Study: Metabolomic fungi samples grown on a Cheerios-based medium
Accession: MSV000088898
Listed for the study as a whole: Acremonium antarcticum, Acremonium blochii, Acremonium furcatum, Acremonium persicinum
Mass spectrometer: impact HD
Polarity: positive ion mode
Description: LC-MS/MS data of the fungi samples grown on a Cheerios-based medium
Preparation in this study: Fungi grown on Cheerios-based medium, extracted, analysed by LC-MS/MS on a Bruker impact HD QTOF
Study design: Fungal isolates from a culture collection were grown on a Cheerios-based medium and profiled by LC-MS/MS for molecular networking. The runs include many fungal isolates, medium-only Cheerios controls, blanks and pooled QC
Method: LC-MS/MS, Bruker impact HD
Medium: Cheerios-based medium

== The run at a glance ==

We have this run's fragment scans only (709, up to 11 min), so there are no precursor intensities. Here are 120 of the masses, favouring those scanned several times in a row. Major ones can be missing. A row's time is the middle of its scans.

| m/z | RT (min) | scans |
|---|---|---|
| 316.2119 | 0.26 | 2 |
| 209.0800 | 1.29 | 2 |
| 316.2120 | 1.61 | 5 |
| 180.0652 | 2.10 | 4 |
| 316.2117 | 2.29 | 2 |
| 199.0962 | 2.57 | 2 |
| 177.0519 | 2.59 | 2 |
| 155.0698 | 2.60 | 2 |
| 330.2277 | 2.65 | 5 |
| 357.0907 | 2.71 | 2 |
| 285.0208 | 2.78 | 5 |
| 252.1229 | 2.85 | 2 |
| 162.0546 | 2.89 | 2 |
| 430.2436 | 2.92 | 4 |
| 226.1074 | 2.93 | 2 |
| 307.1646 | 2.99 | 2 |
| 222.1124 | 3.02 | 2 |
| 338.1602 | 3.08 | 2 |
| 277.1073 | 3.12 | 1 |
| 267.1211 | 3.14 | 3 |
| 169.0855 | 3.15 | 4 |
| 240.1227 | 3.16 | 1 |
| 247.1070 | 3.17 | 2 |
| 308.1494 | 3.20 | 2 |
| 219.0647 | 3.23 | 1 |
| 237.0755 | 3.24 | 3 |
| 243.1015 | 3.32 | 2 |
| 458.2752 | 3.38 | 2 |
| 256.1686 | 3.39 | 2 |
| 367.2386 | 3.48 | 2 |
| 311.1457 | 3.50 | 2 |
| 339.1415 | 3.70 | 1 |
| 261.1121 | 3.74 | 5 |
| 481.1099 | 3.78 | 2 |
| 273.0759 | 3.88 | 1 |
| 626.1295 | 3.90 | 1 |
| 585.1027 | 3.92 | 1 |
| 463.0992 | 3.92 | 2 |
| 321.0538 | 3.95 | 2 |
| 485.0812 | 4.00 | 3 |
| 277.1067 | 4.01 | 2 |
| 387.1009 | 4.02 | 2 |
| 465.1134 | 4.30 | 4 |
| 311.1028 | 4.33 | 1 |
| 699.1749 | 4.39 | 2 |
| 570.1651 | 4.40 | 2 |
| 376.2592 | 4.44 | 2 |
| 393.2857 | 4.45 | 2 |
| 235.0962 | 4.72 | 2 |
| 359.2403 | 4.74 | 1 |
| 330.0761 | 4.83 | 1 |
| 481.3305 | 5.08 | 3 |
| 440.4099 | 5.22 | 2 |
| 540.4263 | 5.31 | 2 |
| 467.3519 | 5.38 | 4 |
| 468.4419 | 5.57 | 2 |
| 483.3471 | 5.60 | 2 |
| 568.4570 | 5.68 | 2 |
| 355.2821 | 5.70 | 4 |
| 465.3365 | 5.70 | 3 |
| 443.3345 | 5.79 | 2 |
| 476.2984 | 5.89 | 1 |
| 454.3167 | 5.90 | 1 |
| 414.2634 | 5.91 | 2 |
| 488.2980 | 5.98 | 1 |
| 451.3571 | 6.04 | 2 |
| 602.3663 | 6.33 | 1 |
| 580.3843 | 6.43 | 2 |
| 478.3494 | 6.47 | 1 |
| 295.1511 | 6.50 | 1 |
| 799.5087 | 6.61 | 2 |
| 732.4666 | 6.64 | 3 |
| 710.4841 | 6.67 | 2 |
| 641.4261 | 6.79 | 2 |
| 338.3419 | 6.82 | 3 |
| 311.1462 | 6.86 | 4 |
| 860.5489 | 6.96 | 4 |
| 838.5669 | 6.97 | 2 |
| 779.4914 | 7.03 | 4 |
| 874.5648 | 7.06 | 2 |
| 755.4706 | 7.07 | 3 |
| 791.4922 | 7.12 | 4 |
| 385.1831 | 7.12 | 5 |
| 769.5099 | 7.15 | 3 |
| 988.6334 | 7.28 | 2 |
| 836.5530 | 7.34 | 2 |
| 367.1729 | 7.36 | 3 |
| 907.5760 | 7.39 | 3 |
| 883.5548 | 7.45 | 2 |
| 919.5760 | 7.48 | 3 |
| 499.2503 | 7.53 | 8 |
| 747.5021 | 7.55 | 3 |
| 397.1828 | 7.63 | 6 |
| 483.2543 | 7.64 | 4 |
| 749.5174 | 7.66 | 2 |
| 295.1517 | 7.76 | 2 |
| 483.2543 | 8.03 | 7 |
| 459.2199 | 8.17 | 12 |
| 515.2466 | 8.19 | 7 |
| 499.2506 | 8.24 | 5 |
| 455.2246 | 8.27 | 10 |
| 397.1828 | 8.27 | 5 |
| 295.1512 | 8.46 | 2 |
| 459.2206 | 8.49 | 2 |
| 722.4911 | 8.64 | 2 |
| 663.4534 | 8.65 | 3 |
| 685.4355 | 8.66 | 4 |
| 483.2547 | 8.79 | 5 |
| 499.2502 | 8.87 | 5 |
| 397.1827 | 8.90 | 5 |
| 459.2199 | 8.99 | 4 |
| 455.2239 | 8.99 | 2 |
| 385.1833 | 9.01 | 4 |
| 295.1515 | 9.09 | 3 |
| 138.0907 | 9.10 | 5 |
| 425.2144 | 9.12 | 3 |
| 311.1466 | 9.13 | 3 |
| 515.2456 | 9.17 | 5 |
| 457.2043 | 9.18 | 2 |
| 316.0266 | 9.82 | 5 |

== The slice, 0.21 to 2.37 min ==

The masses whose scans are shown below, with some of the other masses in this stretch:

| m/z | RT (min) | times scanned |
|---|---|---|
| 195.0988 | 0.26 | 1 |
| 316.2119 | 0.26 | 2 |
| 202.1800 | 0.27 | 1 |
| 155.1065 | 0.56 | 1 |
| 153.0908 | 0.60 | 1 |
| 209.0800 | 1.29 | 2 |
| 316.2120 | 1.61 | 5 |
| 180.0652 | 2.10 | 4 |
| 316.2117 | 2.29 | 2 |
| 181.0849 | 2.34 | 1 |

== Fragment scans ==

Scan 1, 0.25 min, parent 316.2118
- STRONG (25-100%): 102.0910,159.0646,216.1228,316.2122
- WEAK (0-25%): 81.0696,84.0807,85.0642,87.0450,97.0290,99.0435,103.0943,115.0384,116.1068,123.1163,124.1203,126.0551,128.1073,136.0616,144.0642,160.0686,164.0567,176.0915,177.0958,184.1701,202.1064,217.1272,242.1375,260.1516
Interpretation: Tentatively COC(=O)CCC(=O)OCCN1C(C)(C)CC(O)CC1(C)C or a related isomer (C16H29NO5, [M+H]+). (p = 0.52).
Structure candidates for C16H29NO5 [M+H]+, most likely first: COC(=O)CCC(=O)OCCN1C(C)(C)CC(O)CC1(C)C: 0.37; C=C(CC(=O)OC)OOCCN1C(C)(C)CC(O)CC1(C)C: 0.06; COC(=O)CCC(=O)OCCN1C(C)(C)CCC(O)C1(C)C: 0.03; none of these: 0.54

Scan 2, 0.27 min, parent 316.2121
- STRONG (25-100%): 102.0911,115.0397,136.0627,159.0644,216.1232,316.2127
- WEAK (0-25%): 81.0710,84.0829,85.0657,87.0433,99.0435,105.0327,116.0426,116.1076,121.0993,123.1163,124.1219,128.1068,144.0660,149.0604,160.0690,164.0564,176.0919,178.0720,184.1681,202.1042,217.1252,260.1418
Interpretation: C16H30NO5+; most likely C16H29NO5 as [M+H]+. No structure assigned. (p = 0.88). Likely class: Fatty Acyls.
Structure candidates for C16H29NO5 [M+H]+, most likely first: COC(=O)CCC(=O)OCCN1C(C)(C)CC(O)CC1(C)C: 0.43; C=C(CC(=O)OC)OOCCN1C(C)(C)CC(O)CC1(C)C: 0.17; none of these: 0.40

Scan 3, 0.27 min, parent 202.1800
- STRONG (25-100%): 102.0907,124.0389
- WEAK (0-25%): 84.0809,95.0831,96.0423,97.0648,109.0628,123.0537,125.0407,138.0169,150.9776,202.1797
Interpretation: Best ion formula, uncertain: C11H24NO2+. Some main peaks are unassigned, so the spectrum may be mixed.

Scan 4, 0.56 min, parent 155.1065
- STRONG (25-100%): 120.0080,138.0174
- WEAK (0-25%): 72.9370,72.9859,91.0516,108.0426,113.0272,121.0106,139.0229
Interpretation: Best ion formula, uncertain: C9H15O2+. Some main peaks are unassigned, so the spectrum may be mixed.

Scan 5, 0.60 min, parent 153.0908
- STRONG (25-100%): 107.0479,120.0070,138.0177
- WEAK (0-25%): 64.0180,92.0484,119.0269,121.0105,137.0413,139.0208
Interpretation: Neutral losses: C2H6O to 107.0479. C9H13O2+; most likely C9H12O2 as [M+H]+. No structure assigned. Some main peaks are unassigned, so the spectrum may be mixed.

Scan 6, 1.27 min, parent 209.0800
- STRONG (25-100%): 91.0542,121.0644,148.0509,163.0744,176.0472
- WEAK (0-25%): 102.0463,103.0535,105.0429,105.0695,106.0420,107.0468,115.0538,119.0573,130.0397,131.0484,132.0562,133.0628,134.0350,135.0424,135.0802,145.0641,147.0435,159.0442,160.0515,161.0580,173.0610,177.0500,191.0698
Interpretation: Neutral losses: H2O to 191.0698, CH2O2 to 163.0744, CH2O2 + H2O to 145.0641. C11H13O4+; most likely C11H12O4 as [M+H]+. No structure assigned. (p = 0.98)

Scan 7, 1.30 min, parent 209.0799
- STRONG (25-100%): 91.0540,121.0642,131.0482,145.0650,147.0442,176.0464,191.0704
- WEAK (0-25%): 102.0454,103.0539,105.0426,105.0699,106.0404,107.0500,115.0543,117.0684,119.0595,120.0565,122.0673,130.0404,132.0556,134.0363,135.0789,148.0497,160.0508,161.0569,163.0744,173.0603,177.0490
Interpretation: C11H13O4+; most likely C11H12O4 as [M+H]+. No structure assigned. (p = 0.98)

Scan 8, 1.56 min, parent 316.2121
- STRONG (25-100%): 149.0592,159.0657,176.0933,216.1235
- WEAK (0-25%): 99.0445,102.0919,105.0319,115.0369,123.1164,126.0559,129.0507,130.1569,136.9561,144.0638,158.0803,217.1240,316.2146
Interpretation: Composition C16H30NO5+; not identified further. A better scan would help confirm this.

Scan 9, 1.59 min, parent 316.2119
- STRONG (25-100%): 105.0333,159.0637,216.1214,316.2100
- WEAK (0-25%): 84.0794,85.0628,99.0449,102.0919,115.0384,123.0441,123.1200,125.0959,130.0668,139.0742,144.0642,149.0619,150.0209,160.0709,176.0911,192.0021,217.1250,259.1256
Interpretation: [M+H]+ of C16H29NO5; best candidate, uncertain: COC(=O)CCC(=O)OCCN1C(C)(C)CC(O)CC1(C)C. (p = 0.67). Likely class: Fatty Acyls. A better scan would help confirm this.
Structure candidates for C16H29NO5 [M+H]+, most likely first: COC(=O)CCC(=O)OCCN1C(C)(C)CC(O)CC1(C)C: 0.67; C=C(CC(=O)OC)OOCCN1C(C)(C)CC(O)CC1(C)C: 0.03; none of these: 0.30

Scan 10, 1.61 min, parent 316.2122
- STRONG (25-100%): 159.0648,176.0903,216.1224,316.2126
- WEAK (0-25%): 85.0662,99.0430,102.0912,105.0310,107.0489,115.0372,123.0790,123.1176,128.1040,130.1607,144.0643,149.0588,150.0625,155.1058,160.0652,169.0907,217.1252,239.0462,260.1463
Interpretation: [M+H]+ of C16H29NO5; best candidate, uncertain: COC(=O)CCC(=O)OCCN1C(C)(C)CC(O)CC1(C)C. (p = 0.53).
Structure candidates for C16H29NO5 [M+H]+, most likely first: COC(=O)CCC(=O)OCCN1C(C)(C)CC(O)CC1(C)C: 0.53; C=C(CC(=O)OC)OOCCN1C(C)(C)CC(O)CC1(C)C: 0.06; COC(=O)CCC(=O)OCCN1C(C)(C)CCC(O)C1(C)C: 0.03; none of these: 0.38

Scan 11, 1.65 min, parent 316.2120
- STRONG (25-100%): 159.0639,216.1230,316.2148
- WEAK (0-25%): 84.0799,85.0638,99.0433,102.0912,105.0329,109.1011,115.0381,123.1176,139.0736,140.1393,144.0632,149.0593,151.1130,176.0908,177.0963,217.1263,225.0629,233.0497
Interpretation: [M+H]+ of C16H29NO5; best candidate, uncertain: COC(=O)CCC(=O)OCCN1C(C)(C)CC(O)CC1(C)C. (p = 0.53).
Structure candidates for C16H29NO5 [M+H]+, most likely first: COC(=O)CCC(=O)OCCN1C(C)(C)CC(O)CC1(C)C: 0.53; C=C(CC(=O)OC)OOCCN1C(C)(C)CC(O)CC1(C)C: 0.06; COC(=O)CCC(=O)OCCN1C(C)(C)CCC(O)C1(C)C: 0.03; none of these: 0.38

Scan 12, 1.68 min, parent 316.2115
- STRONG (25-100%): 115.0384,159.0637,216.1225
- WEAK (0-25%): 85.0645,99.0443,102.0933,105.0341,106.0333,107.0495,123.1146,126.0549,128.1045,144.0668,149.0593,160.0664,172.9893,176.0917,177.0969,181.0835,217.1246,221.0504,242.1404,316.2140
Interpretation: Best ion formula, uncertain: C16H30NO5+. A better scan would help confirm this. (p = 0.70).
Structure candidates for C16H29NO5 [M+H]+, most likely first: COC(=O)CCC(=O)OCCN1C(C)(C)CC(O)CC1(C)C: 0.26; none of these: 0.74

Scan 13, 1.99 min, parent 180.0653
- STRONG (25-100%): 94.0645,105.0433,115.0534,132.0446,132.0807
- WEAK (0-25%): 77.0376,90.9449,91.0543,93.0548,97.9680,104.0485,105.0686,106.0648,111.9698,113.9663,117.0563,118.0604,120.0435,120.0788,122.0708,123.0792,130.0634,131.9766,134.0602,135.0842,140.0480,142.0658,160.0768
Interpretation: C9H10NO3+; most likely C9H9NO3 as [M+H]+. No structure assigned. (p = 0.99).
Structure candidates for C9H9NO3 [M+H]+, most likely first: 4-Acetamidobenzoic acid, CC(=O)Nc1ccc(C(=O)O)cc1: 0.35; Adrenochrome, CN1CC(O)C2=CC(=O)C(=O)C=C21: 0.19; none of these: 0.46

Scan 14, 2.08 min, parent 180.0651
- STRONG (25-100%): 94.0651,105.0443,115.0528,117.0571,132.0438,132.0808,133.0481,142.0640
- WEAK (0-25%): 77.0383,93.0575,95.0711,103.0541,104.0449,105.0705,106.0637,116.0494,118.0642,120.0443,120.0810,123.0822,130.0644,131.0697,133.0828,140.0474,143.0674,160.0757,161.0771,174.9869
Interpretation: C9H10NO3+; most likely C9H9NO3 as [M+H]+. No structure assigned. (p = 0.94).
Structure candidates for C9H9NO3 [M+H]+, most likely first: 4-Acetamidobenzoic acid, CC(=O)Nc1ccc(C(=O)O)cc1: 0.16; none of these: 0.84

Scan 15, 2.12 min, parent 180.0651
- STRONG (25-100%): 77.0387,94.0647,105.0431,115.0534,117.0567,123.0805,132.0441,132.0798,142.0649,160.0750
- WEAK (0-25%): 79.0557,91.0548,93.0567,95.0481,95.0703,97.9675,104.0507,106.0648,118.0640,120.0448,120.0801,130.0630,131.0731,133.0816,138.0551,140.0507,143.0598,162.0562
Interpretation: C9H10NO3+; most likely C9H9NO3 as [M+H]+. No structure assigned. (p = 0.94).
Structure candidates for C9H9NO3 [M+H]+, most likely first: 4-Acetamidobenzoic acid, CC(=O)Nc1ccc(C(=O)O)cc1: 0.16; none of these: 0.84

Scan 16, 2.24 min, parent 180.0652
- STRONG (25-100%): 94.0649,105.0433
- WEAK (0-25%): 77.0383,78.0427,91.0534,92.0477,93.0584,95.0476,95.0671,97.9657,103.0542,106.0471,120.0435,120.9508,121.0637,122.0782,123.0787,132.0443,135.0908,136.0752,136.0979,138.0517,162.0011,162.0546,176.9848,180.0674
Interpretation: Neutral losses: C2H4O2 to 120.0435, C3H2O3 to 94.0649. [M+H]+ of C9H9NO3, probably 4-Acetamidobenzoic acid, CC(=O)Nc1ccc(C(=O)O)cc1. (p = 0.82). Likely class: Benzene and substituted derivatives.
Structure candidates for C9H9NO3 [M+H]+, most likely first: 4-Acetamidobenzoic acid, CC(=O)Nc1ccc(C(=O)O)cc1: 0.82; none of these: 0.18

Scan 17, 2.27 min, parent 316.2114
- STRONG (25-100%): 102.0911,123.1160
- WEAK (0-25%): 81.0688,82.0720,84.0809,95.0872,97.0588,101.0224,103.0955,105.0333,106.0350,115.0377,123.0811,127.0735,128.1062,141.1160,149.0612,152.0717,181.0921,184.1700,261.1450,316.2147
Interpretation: C16H30NO5+; most likely C16H29NO5 as [M+H]+. No structure assigned. (p = 0.88). Likely class: Fatty Acyls.
Structure candidates for C16H29NO5 [M+H]+, most likely first: COC(=O)CCC(=O)OCCN1C(C)(C)CC(O)CC1(C)C: 0.11; CC1(C)CC(OC(=O)CCCC(=O)O)CC(C)(C)N1CCO (in silico): 0.03; COC(=O)CCC(=O)OC1CC(C)(C)N(CCO)C(C)(C)C1 (in silico): 0.03; none of these: 0.83

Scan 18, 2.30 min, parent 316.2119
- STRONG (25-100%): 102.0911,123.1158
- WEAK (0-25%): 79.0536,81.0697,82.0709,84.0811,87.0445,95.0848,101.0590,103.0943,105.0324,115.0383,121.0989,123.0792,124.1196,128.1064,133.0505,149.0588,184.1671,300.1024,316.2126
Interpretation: C16H30NO5+; most likely C16H29NO5 as [M+H]+. No structure assigned. (p = 0.90). Likely class: Fatty Acyls.
Structure candidates for C16H29NO5 [M+H]+, most likely first: COC(=O)CCC(=O)OCCN1C(C)(C)CC(O)CC1(C)C: 0.11; CC1(C)CC(OC(=O)CCCC(=O)O)CC(C)(C)N1CCO (in silico): 0.03; COC(=O)CCC(=O)OC1CC(C)(C)N(CCO)C(C)(C)C1 (in silico): 0.03; none of these: 0.83

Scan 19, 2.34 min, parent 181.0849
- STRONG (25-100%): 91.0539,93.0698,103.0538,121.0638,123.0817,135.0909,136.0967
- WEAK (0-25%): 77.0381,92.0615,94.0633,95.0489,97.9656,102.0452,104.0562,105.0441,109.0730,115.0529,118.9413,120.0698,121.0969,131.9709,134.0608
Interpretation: Neutral losses: C2H4O2 to 121.0638. Best ion formula, uncertain: C10H13O3+. A better scan would help confirm this. (p = 0.79)

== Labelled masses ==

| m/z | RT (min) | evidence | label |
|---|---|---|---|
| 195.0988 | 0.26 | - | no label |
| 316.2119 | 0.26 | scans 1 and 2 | tentatively COC(=O)CCC(=O)OCCN1C(C)(C)CC(O)CC1(C)C or an isomer, C16H29NO5 [M+H]+, usually a lab contaminant |
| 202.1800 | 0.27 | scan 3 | tentatively C11H24NO2+ (the spectrum may be mixed) |
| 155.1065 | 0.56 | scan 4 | tentatively C9H15O2+ (the spectrum may be mixed) |
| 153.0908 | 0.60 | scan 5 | probably C9H12O2 [M+H]+ (the spectrum may be mixed) |
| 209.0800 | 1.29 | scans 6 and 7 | probably C11H12O4 [M+H]+ |
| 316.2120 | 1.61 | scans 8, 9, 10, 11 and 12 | tentatively COC(=O)CCC(=O)OCCN1C(C)(C)CC(O)CC1(C)C, C16H29NO5 [M+H]+, usually a lab contaminant |
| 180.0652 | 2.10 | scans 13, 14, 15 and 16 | likely 4-Acetamidobenzoic acid, C9H9NO3 [M+H]+ |
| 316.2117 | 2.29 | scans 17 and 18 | probably C16H29NO5 [M+H]+ |
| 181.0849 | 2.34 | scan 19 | tentatively C10H13O3+ |